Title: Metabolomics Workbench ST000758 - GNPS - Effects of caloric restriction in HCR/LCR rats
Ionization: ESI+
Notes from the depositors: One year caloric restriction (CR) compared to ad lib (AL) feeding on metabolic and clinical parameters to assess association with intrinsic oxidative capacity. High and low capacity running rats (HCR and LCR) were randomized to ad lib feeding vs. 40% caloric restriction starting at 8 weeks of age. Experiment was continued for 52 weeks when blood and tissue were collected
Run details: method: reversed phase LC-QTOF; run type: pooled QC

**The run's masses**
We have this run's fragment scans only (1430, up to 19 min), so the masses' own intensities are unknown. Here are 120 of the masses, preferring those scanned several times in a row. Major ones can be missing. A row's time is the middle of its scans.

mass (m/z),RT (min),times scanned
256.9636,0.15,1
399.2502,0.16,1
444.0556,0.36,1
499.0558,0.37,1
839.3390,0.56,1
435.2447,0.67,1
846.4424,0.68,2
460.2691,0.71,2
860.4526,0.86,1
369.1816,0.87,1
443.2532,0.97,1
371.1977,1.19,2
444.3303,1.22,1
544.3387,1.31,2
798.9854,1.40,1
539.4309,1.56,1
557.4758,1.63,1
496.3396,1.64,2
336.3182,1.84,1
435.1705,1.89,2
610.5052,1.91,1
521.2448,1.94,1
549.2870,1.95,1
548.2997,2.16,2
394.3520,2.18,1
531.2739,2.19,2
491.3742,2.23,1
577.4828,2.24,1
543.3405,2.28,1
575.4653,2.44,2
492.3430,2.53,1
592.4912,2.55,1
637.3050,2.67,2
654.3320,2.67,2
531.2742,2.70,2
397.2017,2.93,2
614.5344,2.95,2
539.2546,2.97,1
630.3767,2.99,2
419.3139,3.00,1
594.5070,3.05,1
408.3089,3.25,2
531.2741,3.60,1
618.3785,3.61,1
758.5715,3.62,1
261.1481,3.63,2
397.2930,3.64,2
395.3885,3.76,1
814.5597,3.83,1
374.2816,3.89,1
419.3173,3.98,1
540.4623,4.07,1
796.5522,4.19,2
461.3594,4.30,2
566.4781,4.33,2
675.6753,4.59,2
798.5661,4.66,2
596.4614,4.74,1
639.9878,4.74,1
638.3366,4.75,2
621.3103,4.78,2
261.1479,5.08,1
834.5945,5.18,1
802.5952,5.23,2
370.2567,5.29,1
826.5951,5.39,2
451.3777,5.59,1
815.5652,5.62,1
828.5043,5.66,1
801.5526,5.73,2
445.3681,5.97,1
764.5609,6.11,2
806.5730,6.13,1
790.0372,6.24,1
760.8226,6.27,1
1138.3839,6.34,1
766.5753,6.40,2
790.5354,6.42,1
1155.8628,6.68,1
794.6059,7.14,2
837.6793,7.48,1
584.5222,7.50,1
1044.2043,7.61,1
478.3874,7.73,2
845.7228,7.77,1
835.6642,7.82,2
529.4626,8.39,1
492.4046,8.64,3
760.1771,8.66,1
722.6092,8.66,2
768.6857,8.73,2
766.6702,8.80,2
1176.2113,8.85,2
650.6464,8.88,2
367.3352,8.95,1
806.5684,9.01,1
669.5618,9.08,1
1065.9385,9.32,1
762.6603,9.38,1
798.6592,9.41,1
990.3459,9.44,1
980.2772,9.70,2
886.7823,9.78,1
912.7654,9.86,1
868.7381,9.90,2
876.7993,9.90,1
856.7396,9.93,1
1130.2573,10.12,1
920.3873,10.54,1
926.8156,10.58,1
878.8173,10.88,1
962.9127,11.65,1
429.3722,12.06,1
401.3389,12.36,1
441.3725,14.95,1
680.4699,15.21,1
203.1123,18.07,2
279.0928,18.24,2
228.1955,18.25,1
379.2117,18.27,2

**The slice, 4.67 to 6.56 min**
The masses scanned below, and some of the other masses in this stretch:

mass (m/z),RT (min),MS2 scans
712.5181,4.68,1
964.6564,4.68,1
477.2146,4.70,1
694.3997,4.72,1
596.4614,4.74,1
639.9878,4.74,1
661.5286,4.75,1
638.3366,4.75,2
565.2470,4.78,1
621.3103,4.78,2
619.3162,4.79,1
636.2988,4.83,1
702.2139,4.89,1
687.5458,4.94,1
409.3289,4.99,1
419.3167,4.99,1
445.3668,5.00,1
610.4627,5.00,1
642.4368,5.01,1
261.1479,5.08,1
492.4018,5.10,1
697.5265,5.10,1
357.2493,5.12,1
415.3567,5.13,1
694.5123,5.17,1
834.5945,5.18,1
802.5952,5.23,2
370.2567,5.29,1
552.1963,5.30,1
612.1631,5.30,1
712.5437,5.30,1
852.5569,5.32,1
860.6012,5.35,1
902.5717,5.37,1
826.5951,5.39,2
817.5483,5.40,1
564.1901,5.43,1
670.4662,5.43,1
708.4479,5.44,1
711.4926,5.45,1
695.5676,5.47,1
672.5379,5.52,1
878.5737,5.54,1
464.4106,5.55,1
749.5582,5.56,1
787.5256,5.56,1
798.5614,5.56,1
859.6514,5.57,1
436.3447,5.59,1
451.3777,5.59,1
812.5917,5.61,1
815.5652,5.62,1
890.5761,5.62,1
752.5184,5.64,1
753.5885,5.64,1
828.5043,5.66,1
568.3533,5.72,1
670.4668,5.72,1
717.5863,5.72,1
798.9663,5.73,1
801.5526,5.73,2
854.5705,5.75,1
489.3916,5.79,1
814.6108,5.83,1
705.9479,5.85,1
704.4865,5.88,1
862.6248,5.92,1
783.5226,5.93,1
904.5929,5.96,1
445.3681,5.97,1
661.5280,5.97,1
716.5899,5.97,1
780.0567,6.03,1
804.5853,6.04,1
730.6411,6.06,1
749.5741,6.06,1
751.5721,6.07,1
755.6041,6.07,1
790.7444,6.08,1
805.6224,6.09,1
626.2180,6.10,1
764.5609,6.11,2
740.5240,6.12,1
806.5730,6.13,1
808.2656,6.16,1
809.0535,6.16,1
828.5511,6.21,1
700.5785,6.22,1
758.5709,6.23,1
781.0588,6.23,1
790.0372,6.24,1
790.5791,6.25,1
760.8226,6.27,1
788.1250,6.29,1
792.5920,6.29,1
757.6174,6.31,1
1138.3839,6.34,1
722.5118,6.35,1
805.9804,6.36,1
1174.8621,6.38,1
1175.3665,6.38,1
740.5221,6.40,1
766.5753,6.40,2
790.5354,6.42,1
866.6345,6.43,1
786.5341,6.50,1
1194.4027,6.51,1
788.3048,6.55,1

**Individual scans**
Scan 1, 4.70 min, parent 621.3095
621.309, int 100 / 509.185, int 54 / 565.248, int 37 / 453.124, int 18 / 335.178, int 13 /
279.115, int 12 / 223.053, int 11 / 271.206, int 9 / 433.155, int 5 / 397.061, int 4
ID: Likely formula C33H50O7P2 ([M+H]+, ion C33H51O7P2+). (p = 0.95).
Fragment ions: 621.309 C33H51O7P2+ (precursor); 565.248 C29H43O7P2+; 509.185 C25H35O7P2+; 453.124 C21H27O7P2+; 433.155 C19H31O7P2+; 397.061 C17H19O7P2+; 279.115 C15H20O3P+; 271.206 C19H27O+; 223.053 C11H12O3P+

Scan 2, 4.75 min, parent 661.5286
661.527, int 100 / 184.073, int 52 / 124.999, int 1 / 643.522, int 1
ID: Level 3: SM 31:1;O2 | C36H73N2O6P | [M+H]+.
Fragment ions: 661.527 C36H74N2O6P+ (precursor); 184.073 C5H15NO4P+

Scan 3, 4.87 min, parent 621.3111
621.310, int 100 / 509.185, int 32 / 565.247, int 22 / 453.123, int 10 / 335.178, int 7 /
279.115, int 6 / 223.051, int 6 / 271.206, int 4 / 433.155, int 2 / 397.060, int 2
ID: Likely formula C33H50O7P2 ([M+H]+, ion C33H51O7P2+). (p = 0.94).
Fragment ions: 621.310 C33H51O7P2+ (precursor); 565.247 C29H43O7P2+; 509.185 C25H35O7P2+; 453.123 C21H27O7P2+; 433.155 C19H31O7P2+; 397.060 C17H19O7P2+; 335.178 C19H28O3P+; 279.115 C15H20O3P+; 271.206 C19H27O+; 223.051 C11H12O3P+

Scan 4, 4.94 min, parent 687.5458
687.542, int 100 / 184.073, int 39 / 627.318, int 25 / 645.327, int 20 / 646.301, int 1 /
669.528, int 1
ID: [M+H]+ of SM 33:2;O2, C38H75N2O6P (rule-based lipid annotation).
Fragment ions: 687.542 C38H76N2O6P+ (precursor); 184.073 C5H15NO4P+

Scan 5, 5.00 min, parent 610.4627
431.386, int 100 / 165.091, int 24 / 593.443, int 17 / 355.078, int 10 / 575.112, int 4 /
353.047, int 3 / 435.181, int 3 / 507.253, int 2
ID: Best ion formula, uncertain: C35H64NO7+. This scan alone may not settle the call.

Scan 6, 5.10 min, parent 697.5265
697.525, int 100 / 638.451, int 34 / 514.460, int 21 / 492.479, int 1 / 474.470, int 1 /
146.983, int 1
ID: [M+Na]+ of SM 32:1;O2, C37H75N2O6P. (p = 0.97).
Fragment ions: 697.525 C37H75N2NaO6P+ (precursor); 638.451 C34H66NNaO6P+

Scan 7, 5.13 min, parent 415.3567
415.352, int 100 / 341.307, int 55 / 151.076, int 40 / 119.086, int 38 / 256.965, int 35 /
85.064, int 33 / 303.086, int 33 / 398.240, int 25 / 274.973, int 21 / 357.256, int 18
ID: Composition C28H47O2+; not identified further. This scan alone may not settle the call.

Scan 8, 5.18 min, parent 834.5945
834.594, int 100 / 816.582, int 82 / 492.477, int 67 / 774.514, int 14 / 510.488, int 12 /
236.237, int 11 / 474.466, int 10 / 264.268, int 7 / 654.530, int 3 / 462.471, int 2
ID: A weak lead: Hex2Cer 32:1;O2, C44H83NO13, [M+H]+. (p = 0.57).
Fragment ions: 834.594 C44H84NO13+ (precursor); 816.582 C44H82NO12+; 774.514 C41H74O13+•; 654.530 C38H72NO7+; 510.488 C32H64NO3+; 492.477 C32H62NO2+; 474.466 C32H60NO+; 264.268 C18H34N+; 236.237 C16H30N+

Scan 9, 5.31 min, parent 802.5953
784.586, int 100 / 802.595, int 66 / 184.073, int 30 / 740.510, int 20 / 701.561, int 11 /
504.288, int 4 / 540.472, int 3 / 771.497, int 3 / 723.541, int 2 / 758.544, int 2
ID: A weak lead: PC 36:2;O, C44H84NO9P, [M+H]+. This scan alone may not settle the call. (p = 0.64).
Fragment ions: 802.595 C44H85NO9P+ (precursor); 784.586 C44H83NO8P+; 184.073 C5H15NO4P+

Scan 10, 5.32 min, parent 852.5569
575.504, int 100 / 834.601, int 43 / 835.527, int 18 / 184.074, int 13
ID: Likely formula C43H79O13P ([M+NH4]+, ion C43H83NO13P+). (p = 0.96).
Fragment ions: 575.504 C37H67O4+; 184.074 C5H15NO4P+

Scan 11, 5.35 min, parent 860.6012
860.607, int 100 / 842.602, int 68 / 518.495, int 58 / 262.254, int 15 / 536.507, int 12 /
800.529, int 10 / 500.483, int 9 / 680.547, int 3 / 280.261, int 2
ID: A weak lead: Hex2Cer 34:2;O2, C46H85NO13, [M+H]+. (p = 0.82).
Fragment ions: 860.607 C46H86NO13+ (precursor); 842.602 C46H84NO12+; 800.529 C43H76O13+•; 680.547 C40H74NO7+; 536.507 C34H66NO3+; 518.495 C34H64NO2+; 500.483 C34H62NO+; 262.254 C18H32N+

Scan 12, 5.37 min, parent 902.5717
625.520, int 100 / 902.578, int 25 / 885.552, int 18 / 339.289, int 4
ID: Likely formula C47H81O13P ([M+NH4]+, ion C47H85NO13P+). (p = 1.00).
Fragment ions: 902.578 C47H85NO13P+ (precursor); 885.552 C47H82O13P+; 339.289 C21H39O3+

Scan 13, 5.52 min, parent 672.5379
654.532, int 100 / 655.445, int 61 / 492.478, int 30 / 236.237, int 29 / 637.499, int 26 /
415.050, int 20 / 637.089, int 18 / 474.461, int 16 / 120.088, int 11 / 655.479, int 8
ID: Mass differences fit H2O + NH3 to 637.499, C6H12O6 to 492.478. Formula: undetermined. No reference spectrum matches.

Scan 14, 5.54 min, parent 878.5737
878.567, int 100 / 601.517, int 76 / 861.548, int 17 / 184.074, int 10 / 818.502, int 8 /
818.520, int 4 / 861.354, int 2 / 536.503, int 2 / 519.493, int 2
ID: PI 36:3, C45H81O13P, [M+NH4]+; phosphatidylinositol by its class-specific fragments. Sum composition; the individual chains are not resolved.
Fragment ions: 878.567 C45H85NO13P+ (precursor); 861.548 C45H82O13P+; 818.520 C42H77NO12P+; 601.517 C39H69O4+

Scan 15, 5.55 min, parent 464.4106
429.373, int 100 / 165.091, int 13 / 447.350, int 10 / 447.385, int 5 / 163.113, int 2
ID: Composition C29H54NO3+; not identified further. (p = 0.99).
Fragment ions: 447.385 C29H51O3+; 429.373 C29H49O2+; 165.091 C10H13O2+

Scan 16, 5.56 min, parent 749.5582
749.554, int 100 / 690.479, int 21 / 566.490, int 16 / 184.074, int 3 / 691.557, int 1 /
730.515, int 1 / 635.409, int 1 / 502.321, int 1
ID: Composition C41H79N2NaO6P+; not identified further.

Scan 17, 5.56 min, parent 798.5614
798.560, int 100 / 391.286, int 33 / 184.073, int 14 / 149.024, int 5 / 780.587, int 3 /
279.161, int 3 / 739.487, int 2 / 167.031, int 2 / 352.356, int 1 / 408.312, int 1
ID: Probably PC 36:4;O, C44H80NO9P, as [M+H]+. (p = 0.72).
Fragment ions: 798.560 C44H81NO9P+ (precursor); 391.286 C24H39O4+; 352.356 C23H46NO+; 279.161 C16H23O4+; 184.073 C5H15NO4P+; 149.024 C8H5O3+

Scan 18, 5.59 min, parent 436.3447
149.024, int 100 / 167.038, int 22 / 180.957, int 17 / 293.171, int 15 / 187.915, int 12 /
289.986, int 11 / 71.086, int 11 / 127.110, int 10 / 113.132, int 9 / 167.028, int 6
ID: Low-mass fragments fit 113.132 C8H17+, 71.086 C5H11+. Formula: undetermined. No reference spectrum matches.

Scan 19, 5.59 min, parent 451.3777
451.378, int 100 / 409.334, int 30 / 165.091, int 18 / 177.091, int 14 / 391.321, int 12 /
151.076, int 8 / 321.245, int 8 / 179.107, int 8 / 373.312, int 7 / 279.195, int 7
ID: Formula candidates: C28H51O4+ 0.77. The first would be C28H50O4 as [M+H]+. If C28H51O4+: fragment formulas: 409.334 C25H45O4+, 391.321 C25H43O3+, 373.312 C25H41O2+, 279.195 C17H27O3+, 179.107 C11H15O2+, 177.091 C11H13O2+, 165.091 C10H13O2+, 151.076 C9H11O2+. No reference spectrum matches.

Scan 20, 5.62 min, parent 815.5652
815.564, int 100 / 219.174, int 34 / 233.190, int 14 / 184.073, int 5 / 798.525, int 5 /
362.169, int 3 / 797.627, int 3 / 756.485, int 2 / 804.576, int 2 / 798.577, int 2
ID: Best ion formula, uncertain: C49H75N4O6+. (p = 0.59).
Fragment ions: 815.564 C49H75N4O6+ (precursor); 233.190 C16H25O+; 219.174 C15H23O+

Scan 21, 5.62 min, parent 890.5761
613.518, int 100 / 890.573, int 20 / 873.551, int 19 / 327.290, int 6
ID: Likely formula C46H81O13P ([M+NH4]+, ion C46H85NO13P+). (p = 0.99). Likely class: Glycerophospholipids.
Fragment ions: 890.573 C46H85NO13P+ (precursor); 873.551 C46H82O13P+; 613.518 C40H69O4+; 327.290 C20H39O3+

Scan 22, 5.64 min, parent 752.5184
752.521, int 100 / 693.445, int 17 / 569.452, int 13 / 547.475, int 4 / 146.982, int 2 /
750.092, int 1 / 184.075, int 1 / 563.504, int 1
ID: Likely formula C40H76NO8P ([M+Na]+, ion C40H76NNaO8P+). (p = 0.95). Likely class: Glycerophospholipids.
Fragment ions: 752.521 C40H76NNaO8P+ (precursor); 693.445 C37H67NaO8P+; 146.982 C2H5NaO4P+

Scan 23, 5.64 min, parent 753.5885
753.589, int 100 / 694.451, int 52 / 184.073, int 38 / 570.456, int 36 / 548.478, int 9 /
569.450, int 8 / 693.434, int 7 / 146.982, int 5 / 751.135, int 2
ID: Best ion formula, uncertain: C43H82N2O6P+. (p = 0.82).
Fragment ions: 753.589 C43H82N2O6P+ (precursor); 548.478 C31H67NO4P+; 184.073 C5H15NO4P+

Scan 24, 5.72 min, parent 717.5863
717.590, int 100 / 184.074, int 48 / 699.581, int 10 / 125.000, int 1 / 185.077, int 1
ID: Fragments are those of a sphingomyelin. Mass fits SM 35:1;O2, C40H81N2O6P, as [M+H]+. Sum composition; the individual chains are not resolved.
Fragment ions: 717.590 C40H82N2O6P+ (precursor); 699.581 C40H80N2O5P+; 184.074 C5H15NO4P+

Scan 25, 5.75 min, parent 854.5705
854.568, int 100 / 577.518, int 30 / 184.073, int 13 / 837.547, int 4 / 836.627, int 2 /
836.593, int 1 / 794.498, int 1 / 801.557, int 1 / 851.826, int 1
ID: Formula only (level 4): ion C43H85NO13P+; adduct uncertain.
Fragment ions: 854.568 C43H85NO13P+ (precursor); 837.547 C43H82O13P+; 577.518 C37H69O4+; 184.073 C5H15NO4P+

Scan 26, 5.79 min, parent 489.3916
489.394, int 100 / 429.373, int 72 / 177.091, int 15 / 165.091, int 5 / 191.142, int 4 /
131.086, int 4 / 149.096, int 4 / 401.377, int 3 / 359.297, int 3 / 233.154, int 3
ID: Composition C31H53O4+; not identified further. (p = 0.98).
Fragment ions: 489.394 C31H53O4+ (precursor); 429.373 C29H49O2+; 401.377 C28H49O+; 359.297 C24H39O2+; 233.154 C15H21O2+; 177.091 C11H13O2+; 165.091 C10H13O2+; 149.096 C10H13O+; 131.086 C10H11+

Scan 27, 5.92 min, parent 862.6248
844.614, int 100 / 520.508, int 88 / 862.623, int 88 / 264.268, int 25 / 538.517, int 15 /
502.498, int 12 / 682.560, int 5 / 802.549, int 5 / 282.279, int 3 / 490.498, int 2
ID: A weak lead: Hex2Cer 34:1;O2, C46H87NO13, [M+H]+. (p = 0.67).
Fragment ions: 862.623 C46H88NO13+ (precursor); 844.614 C46H86NO12+; 682.560 C40H76NO7+; 538.517 C34H68NO3+; 520.508 C34H66NO2+; 502.498 C34H64NO+; 264.268 C18H34N+

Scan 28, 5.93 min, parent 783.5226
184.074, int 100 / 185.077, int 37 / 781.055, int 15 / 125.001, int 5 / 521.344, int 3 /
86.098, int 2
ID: Probably PC 34:6;O, C42H72NO9P, as [M+NH4]+. (p = 0.74).
Fragment ions: 184.074 C5H15NO4P+; 125.001 C2H6O4P+

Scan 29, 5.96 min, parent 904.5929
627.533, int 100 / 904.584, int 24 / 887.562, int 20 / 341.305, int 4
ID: Likely formula C47H83O13P ([M+NH4]+, ion C47H87NO13P+). (p = 0.99).
Fragment ions: 904.584 C47H87NO13P+ (precursor); 887.562 C47H84O13P+; 627.533 C41H71O4+; 341.305 C21H41O3+

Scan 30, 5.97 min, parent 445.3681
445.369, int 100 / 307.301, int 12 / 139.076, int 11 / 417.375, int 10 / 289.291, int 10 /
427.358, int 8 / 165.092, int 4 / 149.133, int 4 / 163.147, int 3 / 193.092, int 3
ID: Composition C29H49O3+; not identified further. (p = 0.98).
Fragment ions: 445.369 C29H49O3+ (precursor); 427.358 C29H47O2+; 417.375 C28H49O2+; 307.301 C21H39O+; 289.291 C21H37+; 165.092 C10H13O2+; 149.133 C11H17+; 139.076 C8H11O2+

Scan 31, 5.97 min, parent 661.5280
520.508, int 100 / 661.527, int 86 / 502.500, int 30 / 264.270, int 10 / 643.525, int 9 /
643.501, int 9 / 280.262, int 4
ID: Probably PE-Cer 34:1;O2, C36H73N2O6P, as [M+H]+. (p = 0.73).
Fragment ions: 661.527 C36H74N2O6P+ (precursor); 520.508 C34H66NO2+; 502.500 C34H64NO+; 264.270 C18H34N+

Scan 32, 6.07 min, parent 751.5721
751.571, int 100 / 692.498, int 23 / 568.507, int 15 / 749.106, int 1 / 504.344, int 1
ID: Probably SM 36:2;O2, C41H81N2O6P, as [M+Na]+. (p = 0.82).
Fragment ions: 751.571 C41H81N2NaO6P+ (precursor); 692.498 C38H72NNaO6P+

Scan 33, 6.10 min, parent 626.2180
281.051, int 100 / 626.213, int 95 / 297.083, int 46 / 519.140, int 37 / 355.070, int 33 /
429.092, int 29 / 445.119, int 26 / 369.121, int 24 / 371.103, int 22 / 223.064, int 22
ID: Formula: undetermined. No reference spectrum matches. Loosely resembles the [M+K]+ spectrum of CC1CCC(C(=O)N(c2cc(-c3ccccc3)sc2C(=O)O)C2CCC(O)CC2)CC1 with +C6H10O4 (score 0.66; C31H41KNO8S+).

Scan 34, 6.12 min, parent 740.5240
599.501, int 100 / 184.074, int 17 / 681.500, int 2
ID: Composition C41H75NO8P+; not identified further. (p = 0.99).
Fragment ions: 599.501 C39H67O4+; 184.074 C5H15NO4P+

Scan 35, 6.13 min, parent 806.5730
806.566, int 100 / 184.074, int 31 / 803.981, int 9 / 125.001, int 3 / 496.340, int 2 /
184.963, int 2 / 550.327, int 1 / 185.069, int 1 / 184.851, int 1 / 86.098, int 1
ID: [M+H]+ of PC 38:6, C46H80NO8P (rule-based lipid annotation). Sum composition; the individual chains are not resolved.
Fragment ions: 806.566 C46H81NO8P+ (precursor); 550.327 C30H49NO6P+; 184.074 C5H15NO4P+; 125.001 C2H6O4P+

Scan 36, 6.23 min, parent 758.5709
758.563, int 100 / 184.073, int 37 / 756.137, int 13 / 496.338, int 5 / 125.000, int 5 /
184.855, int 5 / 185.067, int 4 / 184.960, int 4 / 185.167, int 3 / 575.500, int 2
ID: PC 34:2, C42H80NO8P, [M+H]+; phosphatidylcholine by its class-specific fragments.
Fragment ions: 758.563 C42H81NO8P+ (precursor); 575.500 C37H67O4+; 496.338 C24H51NO7P+; 184.073 C5H15NO4P+; 125.000 C2H6O4P+

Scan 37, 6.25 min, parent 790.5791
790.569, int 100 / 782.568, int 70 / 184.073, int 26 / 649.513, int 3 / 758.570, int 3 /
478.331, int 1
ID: Best ion formula, uncertain: C46H81NO7P+. This scan alone may not settle the call.

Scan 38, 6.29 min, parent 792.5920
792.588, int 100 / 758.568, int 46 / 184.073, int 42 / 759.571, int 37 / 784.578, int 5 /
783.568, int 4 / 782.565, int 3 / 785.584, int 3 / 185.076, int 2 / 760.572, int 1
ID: Lipid: PC O-38:6 (C46H82NO7P, [M+H]+). Sum composition; the individual chains are not resolved.
Fragment ions: 792.588 C46H83NO7P+ (precursor); 184.073 C5H15NO4P+

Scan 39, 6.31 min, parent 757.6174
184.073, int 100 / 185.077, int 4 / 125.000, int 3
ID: sphingomyelin; SM 38:2;O2; C43H85N2O6P; [M+H]+. Sum composition; the individual chains are not resolved.
Fragment ions: 184.073 C5H15NO4P+

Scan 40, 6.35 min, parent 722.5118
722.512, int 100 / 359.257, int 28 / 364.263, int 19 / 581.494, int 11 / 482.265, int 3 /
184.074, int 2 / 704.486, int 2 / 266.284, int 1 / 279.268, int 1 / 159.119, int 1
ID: Composition C41H73NO7P+; not identified further. (p = 1.00).
Fragment ions: 722.512 C41H73NO7P+ (precursor); 581.494 C39H65O3+; 482.265 C25H41NO6P+; 359.257 C23H35O3+; 279.268 C19H35O+; 266.284 C18H36N+; 184.074 C5H15NO4P+

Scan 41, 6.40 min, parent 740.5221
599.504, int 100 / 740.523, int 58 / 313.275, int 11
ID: Composition C41H75NO8P+; not identified further. (p = 1.00). Likely class: Glycerophospholipids.
Fragment ions: 740.523 C41H75NO8P+ (precursor); 599.504 C39H67O4+; 313.275 C19H37O3+

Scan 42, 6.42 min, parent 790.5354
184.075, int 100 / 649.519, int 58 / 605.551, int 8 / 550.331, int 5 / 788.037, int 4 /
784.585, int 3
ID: Best ion formula, uncertain: C45H77NO8P+. (p = 0.89).
Fragment ions: 649.519 C43H69O4+; 605.551 C39H73O4+; 550.331 C30H49NO6P+; 184.075 C5H15NO4P+

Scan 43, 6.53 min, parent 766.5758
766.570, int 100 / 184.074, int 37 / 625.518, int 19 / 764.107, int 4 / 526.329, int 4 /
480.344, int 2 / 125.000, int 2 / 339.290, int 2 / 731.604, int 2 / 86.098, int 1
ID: Level 3: PC O-36:5 | C44H80NO7P | [M+H]+. Only the total of carbons and double bonds is known.
Fragment ions: 766.570 C44H81NO7P+ (precursor); 526.329 C28H49NO6P+; 480.344 C24H51NO6P+; 339.290 C21H39O3+; 184.074 C5H15NO4P+; 125.000 C2H6O4P+

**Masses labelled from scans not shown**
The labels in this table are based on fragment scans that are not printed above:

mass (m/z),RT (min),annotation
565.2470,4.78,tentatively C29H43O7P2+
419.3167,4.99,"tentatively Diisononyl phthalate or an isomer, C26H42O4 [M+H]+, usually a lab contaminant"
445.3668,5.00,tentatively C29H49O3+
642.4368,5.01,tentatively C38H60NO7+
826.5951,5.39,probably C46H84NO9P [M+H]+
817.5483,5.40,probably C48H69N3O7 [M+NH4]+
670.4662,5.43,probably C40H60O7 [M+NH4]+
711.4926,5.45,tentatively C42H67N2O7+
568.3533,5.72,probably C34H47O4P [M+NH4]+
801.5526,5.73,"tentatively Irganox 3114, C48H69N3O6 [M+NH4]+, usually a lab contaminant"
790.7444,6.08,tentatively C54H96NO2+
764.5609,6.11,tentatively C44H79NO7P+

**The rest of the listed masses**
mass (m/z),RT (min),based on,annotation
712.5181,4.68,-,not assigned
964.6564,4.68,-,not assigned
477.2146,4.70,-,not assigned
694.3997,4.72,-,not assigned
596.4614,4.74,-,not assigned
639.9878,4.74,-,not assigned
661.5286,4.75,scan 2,"SM 31:1;O2, C36H73N2O6P [M+H]+"
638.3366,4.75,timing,probably [M+NH4]+ of the molecule that gives 621.3103 (C33H50O7P2)
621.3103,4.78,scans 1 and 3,probably C33H50O7P2 [M+H]+
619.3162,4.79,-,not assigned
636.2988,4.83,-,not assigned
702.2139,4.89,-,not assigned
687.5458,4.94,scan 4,"SM 33:2;O2, C38H75N2O6P [M+H]+"
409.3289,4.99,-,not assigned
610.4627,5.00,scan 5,tentatively C35H64NO7+
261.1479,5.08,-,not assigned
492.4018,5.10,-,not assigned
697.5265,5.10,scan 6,"SM 32:1;O2, C37H75N2O6P [M+Na]+"
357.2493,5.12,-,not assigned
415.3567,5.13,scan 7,probably C28H47O2+
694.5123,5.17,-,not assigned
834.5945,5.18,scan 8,"tentatively Hex2Cer 32:1;O2, C44H83NO13 [M+H]+"
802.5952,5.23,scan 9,"tentatively PC 36:2;O, C44H84NO9P [M+H]+"
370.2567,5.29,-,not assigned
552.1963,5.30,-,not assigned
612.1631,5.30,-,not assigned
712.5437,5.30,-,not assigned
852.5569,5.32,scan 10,probably C43H79O13P [M+NH4]+
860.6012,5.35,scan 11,"tentatively Hex2Cer 34:2;O2, C46H85NO13 [M+H]+"
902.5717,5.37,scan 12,probably C47H81O13P [M+NH4]+
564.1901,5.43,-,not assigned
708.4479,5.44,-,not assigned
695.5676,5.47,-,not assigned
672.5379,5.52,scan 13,not assigned
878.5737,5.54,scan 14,"PI 36:3, C45H81O13P [M+NH4]+"
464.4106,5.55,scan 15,C29H54NO3+
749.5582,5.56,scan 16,probably C41H79N2NaO6P+
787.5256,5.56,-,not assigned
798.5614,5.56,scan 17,"likely PC 36:4;O, C44H80NO9P [M+H]+"
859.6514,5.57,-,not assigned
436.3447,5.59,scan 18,not assigned
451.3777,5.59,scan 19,not assigned
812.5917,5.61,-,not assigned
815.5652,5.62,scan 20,tentatively C49H75N4O6+
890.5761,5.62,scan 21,probably C46H81O13P [M+NH4]+
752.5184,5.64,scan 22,probably C40H76NO8P [M+Na]+
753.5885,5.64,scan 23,tentatively C43H82N2O6P+
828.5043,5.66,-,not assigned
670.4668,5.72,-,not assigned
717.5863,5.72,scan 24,"SM 35:1;O2, C40H81N2O6P [M+H]+"
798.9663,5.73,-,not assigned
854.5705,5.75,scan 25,C43H85NO13P+
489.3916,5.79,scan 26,C31H53O4+
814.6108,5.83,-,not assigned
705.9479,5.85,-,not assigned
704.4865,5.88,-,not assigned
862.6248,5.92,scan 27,"tentatively Hex2Cer 34:1;O2, C46H87NO13 [M+H]+"
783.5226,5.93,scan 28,"likely PC 34:6;O, C42H72NO9P [M+NH4]+"
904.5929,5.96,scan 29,probably C47H83O13P [M+NH4]+
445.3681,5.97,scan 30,C29H49O3+
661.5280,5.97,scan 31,"likely PE-Cer 34:1;O2, C36H73N2O6P [M+H]+"
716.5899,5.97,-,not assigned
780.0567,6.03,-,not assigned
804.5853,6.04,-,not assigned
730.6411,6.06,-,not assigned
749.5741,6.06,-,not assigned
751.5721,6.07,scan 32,"likely SM 36:2;O2, C41H81N2O6P [M+Na]+"
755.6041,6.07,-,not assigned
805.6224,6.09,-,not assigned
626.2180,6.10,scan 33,not assigned
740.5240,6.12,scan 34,C41H75NO8P+
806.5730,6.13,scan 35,"PC 38:6, C46H80NO8P [M+H]+"
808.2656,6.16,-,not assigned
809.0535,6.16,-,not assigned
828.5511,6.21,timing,probably [M+Na]+ of the molecule that gives 806.5730 (PC 38:6)
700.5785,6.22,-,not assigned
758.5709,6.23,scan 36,"PC 34:2, C42H80NO8P [M+H]+"
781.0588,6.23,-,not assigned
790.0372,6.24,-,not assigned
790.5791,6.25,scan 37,tentatively C46H81NO7P+
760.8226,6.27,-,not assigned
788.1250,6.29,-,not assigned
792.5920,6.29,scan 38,"PC O-38:6, C46H82NO7P [M+H]+"
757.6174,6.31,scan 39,"SM 38:2;O2, C43H85N2O6P [M+H]+"
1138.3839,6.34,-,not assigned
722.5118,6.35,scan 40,C41H73NO7P+
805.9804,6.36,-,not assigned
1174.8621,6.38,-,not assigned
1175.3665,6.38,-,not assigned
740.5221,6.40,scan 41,C41H75NO8P+
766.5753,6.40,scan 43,"PC O-36:5, C44H80NO7P [M+H]+"
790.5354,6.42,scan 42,tentatively C45H77NO8P+
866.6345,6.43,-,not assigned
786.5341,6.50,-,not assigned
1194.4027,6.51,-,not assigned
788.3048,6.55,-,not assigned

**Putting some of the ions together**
- At 4.78 min, 2 masses probably come from one molecule, C33H50O7P2: 621.3103 [M+H]+ and 638.3366 [M+NH4]+.
- At 6.13 min, 2 masses probably come from one molecule, PC 38:6 (C46H80NO8P): 806.5730 [M+H]+ and 828.5511 [M+Na]+.